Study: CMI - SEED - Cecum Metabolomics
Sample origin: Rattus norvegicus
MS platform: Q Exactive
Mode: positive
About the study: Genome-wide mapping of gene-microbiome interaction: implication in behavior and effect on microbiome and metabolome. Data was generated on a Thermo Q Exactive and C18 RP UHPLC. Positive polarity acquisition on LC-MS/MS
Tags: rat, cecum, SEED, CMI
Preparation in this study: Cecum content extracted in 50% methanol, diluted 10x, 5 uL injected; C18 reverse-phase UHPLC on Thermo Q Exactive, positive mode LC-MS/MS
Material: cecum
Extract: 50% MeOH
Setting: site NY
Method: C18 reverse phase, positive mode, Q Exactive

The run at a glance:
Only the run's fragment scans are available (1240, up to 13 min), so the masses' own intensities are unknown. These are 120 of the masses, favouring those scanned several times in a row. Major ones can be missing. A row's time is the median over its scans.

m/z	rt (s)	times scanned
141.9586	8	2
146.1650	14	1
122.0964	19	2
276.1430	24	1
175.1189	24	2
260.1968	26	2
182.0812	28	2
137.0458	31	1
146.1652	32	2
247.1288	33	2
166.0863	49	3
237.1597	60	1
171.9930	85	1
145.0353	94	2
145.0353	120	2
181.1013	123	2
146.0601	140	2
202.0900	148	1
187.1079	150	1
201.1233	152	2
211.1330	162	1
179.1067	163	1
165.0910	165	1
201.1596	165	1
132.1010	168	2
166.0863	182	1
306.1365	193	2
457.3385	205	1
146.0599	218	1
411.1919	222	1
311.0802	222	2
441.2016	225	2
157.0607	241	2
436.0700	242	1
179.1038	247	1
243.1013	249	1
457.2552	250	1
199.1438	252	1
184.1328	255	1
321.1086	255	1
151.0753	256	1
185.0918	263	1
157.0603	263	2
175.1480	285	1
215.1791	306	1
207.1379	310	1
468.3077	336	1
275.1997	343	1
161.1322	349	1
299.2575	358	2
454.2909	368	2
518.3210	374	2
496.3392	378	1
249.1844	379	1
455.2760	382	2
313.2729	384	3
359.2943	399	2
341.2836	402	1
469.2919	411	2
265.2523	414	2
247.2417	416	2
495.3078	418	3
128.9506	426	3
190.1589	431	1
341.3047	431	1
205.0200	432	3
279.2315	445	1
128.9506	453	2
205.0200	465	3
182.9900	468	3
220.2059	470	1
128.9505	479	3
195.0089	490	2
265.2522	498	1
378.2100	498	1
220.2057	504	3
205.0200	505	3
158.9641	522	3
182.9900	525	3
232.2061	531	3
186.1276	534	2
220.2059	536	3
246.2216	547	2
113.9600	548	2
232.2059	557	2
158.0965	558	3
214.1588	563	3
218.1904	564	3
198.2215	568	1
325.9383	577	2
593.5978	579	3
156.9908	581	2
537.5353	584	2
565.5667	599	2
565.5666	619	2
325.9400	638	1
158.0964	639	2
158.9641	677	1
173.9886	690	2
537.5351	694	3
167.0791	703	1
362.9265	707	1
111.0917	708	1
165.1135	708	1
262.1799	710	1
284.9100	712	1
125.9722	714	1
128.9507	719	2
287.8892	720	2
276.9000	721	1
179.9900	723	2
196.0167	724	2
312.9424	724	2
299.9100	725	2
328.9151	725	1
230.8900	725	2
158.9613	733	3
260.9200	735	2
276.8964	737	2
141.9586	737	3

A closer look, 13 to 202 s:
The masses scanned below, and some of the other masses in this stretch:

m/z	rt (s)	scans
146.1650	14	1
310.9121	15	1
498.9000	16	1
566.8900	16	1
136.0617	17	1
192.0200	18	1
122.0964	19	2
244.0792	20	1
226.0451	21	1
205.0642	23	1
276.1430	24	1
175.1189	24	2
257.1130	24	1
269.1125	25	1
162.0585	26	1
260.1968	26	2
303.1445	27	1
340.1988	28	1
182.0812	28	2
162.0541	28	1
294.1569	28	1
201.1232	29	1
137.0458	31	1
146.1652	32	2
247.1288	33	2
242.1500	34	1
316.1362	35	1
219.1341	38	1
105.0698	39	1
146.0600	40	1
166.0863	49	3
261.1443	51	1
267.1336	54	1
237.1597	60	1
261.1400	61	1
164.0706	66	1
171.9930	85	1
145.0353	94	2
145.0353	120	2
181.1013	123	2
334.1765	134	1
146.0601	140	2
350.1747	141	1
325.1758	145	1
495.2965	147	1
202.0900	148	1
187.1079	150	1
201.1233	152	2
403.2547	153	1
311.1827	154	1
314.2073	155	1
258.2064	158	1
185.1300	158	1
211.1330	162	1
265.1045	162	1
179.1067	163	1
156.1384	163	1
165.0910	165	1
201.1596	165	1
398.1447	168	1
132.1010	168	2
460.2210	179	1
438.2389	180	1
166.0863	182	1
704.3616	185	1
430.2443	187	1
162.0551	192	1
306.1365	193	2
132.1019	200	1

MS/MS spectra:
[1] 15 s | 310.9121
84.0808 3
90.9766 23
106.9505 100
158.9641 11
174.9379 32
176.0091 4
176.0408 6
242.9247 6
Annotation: Likely inorganic or metal-containing ion. (p = 0.80)

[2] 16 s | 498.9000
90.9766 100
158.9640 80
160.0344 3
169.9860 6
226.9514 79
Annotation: Likely salt cluster ion. (p = 0.96)

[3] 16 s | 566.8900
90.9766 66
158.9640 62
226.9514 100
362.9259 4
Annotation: Likely salt cluster ion. (p = 0.80)

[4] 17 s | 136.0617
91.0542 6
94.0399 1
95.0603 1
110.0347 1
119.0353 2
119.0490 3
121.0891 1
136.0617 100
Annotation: Composition C5H6N5+; not identified further.

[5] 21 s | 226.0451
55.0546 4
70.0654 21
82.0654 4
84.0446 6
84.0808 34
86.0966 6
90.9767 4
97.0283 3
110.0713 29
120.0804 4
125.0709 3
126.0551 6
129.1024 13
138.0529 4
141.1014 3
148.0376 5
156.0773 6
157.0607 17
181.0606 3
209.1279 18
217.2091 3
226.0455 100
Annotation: By mass alone: 157.0607 C6H9N2O3+, 126.0551 C6H8NO2+, 97.0283 C5H5O2+, 84.0446 C4H6NO+. No formula scored well. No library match.

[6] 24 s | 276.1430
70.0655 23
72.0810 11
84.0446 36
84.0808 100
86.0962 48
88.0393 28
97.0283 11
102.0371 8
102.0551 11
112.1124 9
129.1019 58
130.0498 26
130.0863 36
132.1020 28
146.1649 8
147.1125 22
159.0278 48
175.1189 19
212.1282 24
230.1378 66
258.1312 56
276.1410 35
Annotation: Ion formula probably C12H22NO6+. A better scan would help confirm this. (p = 0.76).
Peak assignments: 276.1410 precursor; 230.1378 C11H20NO4+ loss of CH2O2; 212.1282 C11H18NO3+ loss of CH2O2 + H2O; 159.0278 C6H7O5+ loss of C6H15NO; 132.1020 C6H14NO2+ loss of C6H8O4; 130.0863 C6H12NO2+ loss of C6H10O4; 130.0498 C5H8NO3+ loss of C7H14O3; 112.1124 C7H14N+ loss of C5H8O6; 102.0551 C4H8NO2+ loss of C8H14O4; 97.0283 C5H5O2+ loss of C7H17NO4; 88.0393 C3H6NO2+ loss of C9H16O4; 86.0962 C5H12N+ loss of C7H10O6; 84.0808 C5H10N+ loss of C7H12O6; 84.0446 C4H6NO+ loss of C8H16O5; 72.0810 C4H10N+; 70.0655 C4H8N+

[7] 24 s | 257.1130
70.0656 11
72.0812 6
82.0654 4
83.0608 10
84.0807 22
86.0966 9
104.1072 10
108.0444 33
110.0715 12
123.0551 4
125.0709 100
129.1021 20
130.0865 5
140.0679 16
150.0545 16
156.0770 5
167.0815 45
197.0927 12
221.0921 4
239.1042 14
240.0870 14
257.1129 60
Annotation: [M+H]+ of C11H16N2O5; best candidate, uncertain: 1-(beta-Ribofuranosyl)-1,4-dihydronicotinamide, NC(=O)C1=CN(C2OC(CO)C(O)C2O)C=CC1. (p = 0.53).
Structure candidates for C11H16N2O5 [M+H]+, most likely first: 1-(beta-Ribofuranosyl)-1,4-dihydronicotinamide, NC(=O)C1=CN(C2OC(CO)C(O)C2O)C=CC1: 53%; O=C(NC1OC(CO)C(O)C1O)C1C=NC=CC1: 6%; not listed: 41%
Peak assignments: 257.1129 precursor; 240.0870 C11H14NO5+ loss of NH3; 197.0927 C9H13N2O3+ loss of C2H4O2; 167.0815 C8H11N2O2+ loss of C3H6O3; 150.0545 C8H8NO2+ loss of C3H9NO3; 130.0865 C6H12NO2+ loss of C5H5NO3; 129.1021 C6H13N2O+ loss of C5H4O4; 125.0709 C6H9N2O+ loss of C5H8O4; 123.0551 C6H7N2O+ loss of C5H10O4; 108.0444 C6H6NO+ loss of C5H11NO4; 104.1072 C5H14NO+ loss of C6H3NO4; 86.0966 C5H12N+ loss of C6H5NO5; 84.0807 C5H10N+ loss of C6H7NO5; 83.0608 C4H7N2+ loss of C7H10O5; 72.0812 C4H10N+ loss of C7H7NO5; 70.0656 C4H8N+ loss of C7H9NO5

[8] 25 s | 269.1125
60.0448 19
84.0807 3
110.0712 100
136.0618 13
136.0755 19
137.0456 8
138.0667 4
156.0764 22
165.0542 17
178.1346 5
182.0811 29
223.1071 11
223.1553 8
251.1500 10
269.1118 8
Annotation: Tentatively Ser-Tyr, NC(CO)C(=O)NC(Cc1ccc(O)cc1)C(=O)O or a related isomer (C12H16N2O5, [M+H]+).

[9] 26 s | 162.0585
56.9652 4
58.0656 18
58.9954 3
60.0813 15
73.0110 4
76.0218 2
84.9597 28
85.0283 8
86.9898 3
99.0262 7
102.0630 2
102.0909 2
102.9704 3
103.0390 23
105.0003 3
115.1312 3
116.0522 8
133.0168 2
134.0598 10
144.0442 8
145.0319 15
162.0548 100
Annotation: Mass differences fit NH3 to 145.0319, CH2O2 to 116.0522. By mass alone: 85.0283 C4H5O2+, 60.0813 C3H10N+, 58.0656 C3H8N+. No formula scored well. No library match.

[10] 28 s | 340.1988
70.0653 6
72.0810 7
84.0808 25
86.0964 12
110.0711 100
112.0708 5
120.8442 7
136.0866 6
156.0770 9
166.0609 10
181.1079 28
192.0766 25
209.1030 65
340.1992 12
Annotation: C15H26N5O4+; most likely C15H25N5O4 as [M+H]+. No structure assigned. (p = 0.93). Likely class: Polypeptides.
Structure candidates for C15H25N5O4 [M+H]+, most likely first: CCC(C)C(NC(=O)C(Cc1cnc[nH]1)NC(=O)C(C)N)C(=O)O: 9%; CC(C)CC(NC(=O)C(Cc1cnc[nH]1)NC(=O)C(C)N)C(=O)O: 4%; not listed: 87%
Peak assignments: 340.1992 precursor; 209.1030 C9H13N4O2+ loss of C6H13NO2; 192.0766 C9H10N3O2+ loss of C6H16N2O2; 181.1079 C8H13N4O+ loss of C7H13NO3; 166.0609 C7H8N3O2+ loss of C8H18N2O2; 156.0770 C6H10N3O2+ loss of C9H16N2O2; 136.0866 C7H10N3+; 110.0711 C5H8N3+; 86.0964 C5H12N+; 84.0808 C5H10N+; 72.0810 C4H10N+; 70.0653 C4H8N+

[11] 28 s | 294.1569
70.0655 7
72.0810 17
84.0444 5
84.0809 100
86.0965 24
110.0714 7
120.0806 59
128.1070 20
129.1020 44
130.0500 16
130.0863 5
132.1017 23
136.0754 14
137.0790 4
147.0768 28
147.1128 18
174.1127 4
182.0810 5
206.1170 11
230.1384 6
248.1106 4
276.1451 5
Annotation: Tentative formulas, best first: C13H20N5O3+ 0.54. If right, neutral C13H19N5O3, [M+H]+. Under C13H20N5O3+: fragment formulas: 276.1451 C13H18N5O2+, 182.0810 C9H12NO3+, 174.1127 C8H16NO3+, 147.1128 C6H15N2O2+, 147.0768 C5H11N2O3+, 136.0754 C8H10NO+, 132.1017 C6H14NO2+, 130.0863 C6H12NO2+, 130.0500 C5H8NO3+, 129.1020 C6H13N2O+, 128.1070 C7H14NO+, 120.0806 C8H10N+, 110.0714 C5H8N3+, 86.0965 C5H12N+, 84.0809 C5H10N+, 84.0444 C4H6NO+, 72.0810 C4H10N+, 70.0655 C4H8N+. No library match. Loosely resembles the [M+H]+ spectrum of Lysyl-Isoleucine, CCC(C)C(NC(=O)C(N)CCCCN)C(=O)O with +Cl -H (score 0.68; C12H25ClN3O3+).

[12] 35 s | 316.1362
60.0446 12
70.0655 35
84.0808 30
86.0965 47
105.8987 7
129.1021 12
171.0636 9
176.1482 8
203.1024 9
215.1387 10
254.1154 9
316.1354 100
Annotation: Ion formula probably C12H23NNaO7+. Another ion of the same compound would help confirm this. (p = 0.81).
Peak assignments: 316.1354 precursor; 171.0636 C6H12NaO4+ loss of C6H11NO3; 86.0965 C5H12N+; 84.0808 C5H10N+; 70.0655 C4H8N+; 60.0446 C2H6NO+

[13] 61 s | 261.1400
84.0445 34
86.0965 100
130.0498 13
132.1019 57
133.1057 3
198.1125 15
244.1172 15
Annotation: By mass alone: 86.0965 C5H12N+, 84.0445 C4H6NO+. No formula scored well. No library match.

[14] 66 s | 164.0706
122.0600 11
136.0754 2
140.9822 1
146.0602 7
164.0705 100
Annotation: C9H10NO2+; most likely C9H9NO2 as [M+H]+. No structure assigned. (p = 0.81).
Structure candidates for C9H9NO2 [M+H]+, most likely first: 7-Hydroxy-3,4-dihydrocarbostyril, O=C1CCc2ccc(O)cc2N1: 8%; O=C1CCc2cc(O)ccc2N1: 3%; O=C1CCc2cccc(O)c2N1: 3%; not listed: 86%
Peak assignments: 164.0705 precursor; 146.0602 C9H8NO+ loss of H2O; 136.0754 C8H10NO+ loss of CO; 122.0600 C7H8NO+ loss of C2H2O

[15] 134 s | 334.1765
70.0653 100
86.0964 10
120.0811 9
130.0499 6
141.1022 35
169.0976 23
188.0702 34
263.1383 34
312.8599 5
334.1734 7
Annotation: [M+H]+ of C17H23N3O4; probably Ala-Pro-Phe, CC(N)C(=O)N1CCCC1C(=O)NC(Cc1ccccc1)C(=O)O or a near isomer. (p = 0.75). Likely class: Polypeptides.
Peak assignments: 334.1734 precursor; 263.1383 C14H19N2O3+ loss of C3H5NO; 188.0702 C11H10NO2+ loss of C6H14N2O2; 169.0976 C8H13N2O2+ loss of C9H11NO2; 141.1022 C7H13N2O+ loss of C10H11NO3; 130.0499 C5H8NO3+; 120.0811 C8H10N+; 86.0964 C5H12N+; 70.0653 C4H8N+

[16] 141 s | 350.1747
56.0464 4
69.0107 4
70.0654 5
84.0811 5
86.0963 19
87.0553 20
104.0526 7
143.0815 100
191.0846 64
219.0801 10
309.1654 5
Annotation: C14H28N3O5S+; most likely C14H27N3O5S as [M+H]+. No structure assigned. (p = 0.99).
Structure candidates for C14H27N3O5S [M+H]+, most likely first: Ser-Met-Leu, CSCCC(NC(=O)C(N)CO)C(=O)NC(CC(C)C)C(=O)O: 20%; Ser-Met-Ile, CCC(C)C(NC(=O)C(CCSC)NC(=O)C(N)CO)C(=O)O: 10%; not listed: 70%
Peak assignments: 219.0801 C8H15N2O3S+ loss of C6H13NO2; 191.0846 C7H15N2O2S+ loss of C7H13NO3; 143.0815 C6H11N2O2+; 104.0526 C4H10NS+; 87.0553 C3H7N2O+; 86.0963 C5H12N+; 84.0811 C5H10N+; 70.0654 C4H8N+

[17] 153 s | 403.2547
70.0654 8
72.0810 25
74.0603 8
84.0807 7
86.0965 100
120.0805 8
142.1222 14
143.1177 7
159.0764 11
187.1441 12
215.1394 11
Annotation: C18H35N4O6+; most likely C18H34N4O6 as [M+H]+. No structure assigned. (p = 0.88).
Peak assignments: 215.1394 C10H19N2O3+ loss of C8H16N2O3; 187.1441 C9H19N2O2+; 159.0764 C6H11N2O3+; 143.1177 C7H15N2O+; 142.1222 C8H16NO+; 120.0805 C8H10N+; 86.0965 C5H12N+; 84.0807 C5H10N+; 74.0603 C3H8NO+; 72.0810 C4H10N+; 70.0654 C4H8N+

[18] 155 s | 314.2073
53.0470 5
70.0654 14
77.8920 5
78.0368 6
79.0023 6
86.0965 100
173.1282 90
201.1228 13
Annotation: Ion formula probably C15H28N3O4+. (p = 0.68).
Peak assignments: 201.1228 C9H17N2O3+ loss of C6H11NO; 173.1282 C8H17N2O2+ loss of C7H11NO2; 86.0965 C5H12N+; 70.0654 C4H8N+

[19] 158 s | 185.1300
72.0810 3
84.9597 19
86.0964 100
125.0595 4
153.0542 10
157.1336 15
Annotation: By mass alone: 157.1336 C8H17N2O+, 86.0964 C5H12N+. No formula scored well. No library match.

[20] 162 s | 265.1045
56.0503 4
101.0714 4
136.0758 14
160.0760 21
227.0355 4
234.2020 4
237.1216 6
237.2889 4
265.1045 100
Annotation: Ion formula probably C12H18NaO5+. Another ion of the same compound would help confirm this.

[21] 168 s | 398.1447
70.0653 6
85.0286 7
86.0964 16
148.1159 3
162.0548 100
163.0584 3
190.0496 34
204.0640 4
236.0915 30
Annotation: C18H24NO9+; most likely C18H23NO9 as [M+H]+. No structure assigned. (p = 0.73).
Structure candidates for C18H23NO9 [M+H]+, most likely first: CCOC(=O)CC1C(=O)Nc2c(OC3OC(CO)C(O)C(O)C3O)cccc21 (in silico): 14%; not listed: 86%
Peak assignments: 236.0915 C12H14NO4+ loss of C6H10O5; 190.0496 C10H8NO3+; 162.0548 C9H8NO2+; 86.0964 C5H12N+; 85.0286 C4H5O2+; 70.0653 C4H8N+

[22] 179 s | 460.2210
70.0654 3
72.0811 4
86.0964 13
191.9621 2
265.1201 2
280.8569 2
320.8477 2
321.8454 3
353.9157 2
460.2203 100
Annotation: Tentatively Dicoumaroyl Spermidine, O=C(C=Cc1ccc(O)cc1)NCCCCNCCCNC(=O)C=Cc1ccc(O)cc1 or a related isomer (C25H31N3O4, [M+Na]+). Another ion of the same compound would help confirm this. (p = 0.60).
Peak assignments: 460.2203 precursor; 265.1201 C16H18NaO2+ loss of C9H13N3O2; 86.0964 C5H12N+; 72.0811 C4H10N+; 70.0654 C4H8N+

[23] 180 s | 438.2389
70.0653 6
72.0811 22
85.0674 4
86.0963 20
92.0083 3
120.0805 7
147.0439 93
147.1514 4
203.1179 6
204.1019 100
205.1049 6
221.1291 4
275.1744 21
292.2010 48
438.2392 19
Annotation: Comes out with scan 22, and the two masses fit one molecule, C25H31N3O4, as [M+Na]+ there and [M+H]+ here. C25H31N3O4, [M+H]+: Dicoumaroyl Spermidine or an isomer (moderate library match). O=C(C=Cc1ccc(O)cc1)NCCCCNCCCNC(=O)C=Cc1ccc(O)cc1.
Peak assignments: 438.2392 precursor; 292.2010 C16H26N3O2+ loss of C9H6O2; 275.1744 C16H23N2O2+ loss of C9H9NO2; 221.1291 C12H17N2O2+; 204.1019 C12H14NO2+; 203.1179 C12H15N2O+; 147.0439 C9H7O2+; 72.0811 C4H10N+

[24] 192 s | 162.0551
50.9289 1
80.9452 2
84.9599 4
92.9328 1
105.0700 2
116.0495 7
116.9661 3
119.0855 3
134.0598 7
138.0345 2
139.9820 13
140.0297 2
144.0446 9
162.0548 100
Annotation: C9H8NO2+; most likely C9H7NO2 as [M+H]+. No structure assigned.

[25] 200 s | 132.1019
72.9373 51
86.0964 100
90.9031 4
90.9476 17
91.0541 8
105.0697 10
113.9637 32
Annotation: C6H14NO2+; most likely C6H13NO2 as [M+H]+. No structure assigned.

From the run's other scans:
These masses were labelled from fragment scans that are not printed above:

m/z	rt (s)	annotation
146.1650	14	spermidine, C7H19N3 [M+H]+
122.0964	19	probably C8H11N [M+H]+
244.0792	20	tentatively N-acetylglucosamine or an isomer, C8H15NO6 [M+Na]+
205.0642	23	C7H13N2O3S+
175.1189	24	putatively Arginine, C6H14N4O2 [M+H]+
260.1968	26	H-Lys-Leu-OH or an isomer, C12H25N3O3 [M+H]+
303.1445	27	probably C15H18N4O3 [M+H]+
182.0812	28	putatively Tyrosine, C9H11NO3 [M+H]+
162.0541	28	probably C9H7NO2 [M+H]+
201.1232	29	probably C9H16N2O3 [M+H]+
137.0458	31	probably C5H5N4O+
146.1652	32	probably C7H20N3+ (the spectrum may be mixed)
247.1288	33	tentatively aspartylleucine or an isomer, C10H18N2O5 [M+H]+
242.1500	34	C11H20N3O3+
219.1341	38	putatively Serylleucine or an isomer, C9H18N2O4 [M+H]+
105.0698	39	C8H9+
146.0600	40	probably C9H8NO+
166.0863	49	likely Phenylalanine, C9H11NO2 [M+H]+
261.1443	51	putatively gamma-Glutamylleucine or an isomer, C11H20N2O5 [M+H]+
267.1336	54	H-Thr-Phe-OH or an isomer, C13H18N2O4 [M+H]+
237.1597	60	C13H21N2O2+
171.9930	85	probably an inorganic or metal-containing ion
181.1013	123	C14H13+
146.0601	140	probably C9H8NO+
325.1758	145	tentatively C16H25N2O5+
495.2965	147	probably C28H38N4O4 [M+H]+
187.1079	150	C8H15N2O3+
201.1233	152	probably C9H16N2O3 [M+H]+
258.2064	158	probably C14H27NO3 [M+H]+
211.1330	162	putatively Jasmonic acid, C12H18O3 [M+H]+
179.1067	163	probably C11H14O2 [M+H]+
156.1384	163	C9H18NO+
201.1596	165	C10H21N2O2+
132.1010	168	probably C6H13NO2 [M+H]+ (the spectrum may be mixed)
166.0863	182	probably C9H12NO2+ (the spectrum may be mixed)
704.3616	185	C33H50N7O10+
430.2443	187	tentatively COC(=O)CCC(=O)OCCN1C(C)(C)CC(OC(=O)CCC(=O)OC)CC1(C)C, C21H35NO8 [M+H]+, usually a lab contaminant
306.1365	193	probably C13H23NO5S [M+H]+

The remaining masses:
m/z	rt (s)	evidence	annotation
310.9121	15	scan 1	probably an inorganic or metal-containing ion
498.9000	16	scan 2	probably a salt cluster ion
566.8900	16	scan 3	probably a salt cluster ion
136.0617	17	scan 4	probably C5H6N5+
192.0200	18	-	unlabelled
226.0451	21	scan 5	unlabelled
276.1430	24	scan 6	tentatively C12H22NO6+
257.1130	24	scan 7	tentatively 1-(beta-Ribofuranosyl)-1,4-dihydronicotinamide, C11H16N2O5 [M+H]+
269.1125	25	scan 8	tentatively Ser-Tyr or an isomer, C12H16N2O5 [M+H]+
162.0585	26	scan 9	unlabelled
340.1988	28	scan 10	probably C15H25N5O4 [M+H]+
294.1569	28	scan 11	unlabelled
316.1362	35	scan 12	tentatively C12H23NNaO7+
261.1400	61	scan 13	unlabelled
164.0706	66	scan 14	probably C9H9NO2 [M+H]+
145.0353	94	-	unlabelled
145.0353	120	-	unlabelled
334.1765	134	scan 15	likely Ala-Pro-Phe or an isomer, C17H23N3O4 [M+H]+
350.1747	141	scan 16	probably C14H27N3O5S [M+H]+
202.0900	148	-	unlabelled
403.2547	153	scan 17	probably C18H34N4O6 [M+H]+
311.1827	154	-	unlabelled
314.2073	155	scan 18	tentatively C15H28N3O4+
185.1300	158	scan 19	unlabelled
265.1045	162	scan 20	tentatively C12H18NaO5+
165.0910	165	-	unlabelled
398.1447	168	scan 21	probably C18H23NO9 [M+H]+
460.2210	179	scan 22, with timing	probably [M+Na]+ of the molecule that gives 438.2389 (tentatively Dicoumaroyl Spermidine or an isomer)
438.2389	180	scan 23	tentatively Dicoumaroyl Spermidine or an isomer, C25H31N3O4 [M+H]+
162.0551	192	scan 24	probably C9H7NO2 [M+H]+
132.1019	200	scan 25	probably C6H13NO2 [M+H]+

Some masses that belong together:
- At 180 s, 2 masses probably come from one molecule, tentatively Dicoumaroyl Spermidine or an isomer (C25H31N3O4): 438.2389 [M+H]+ and 460.2210 [M+Na]+.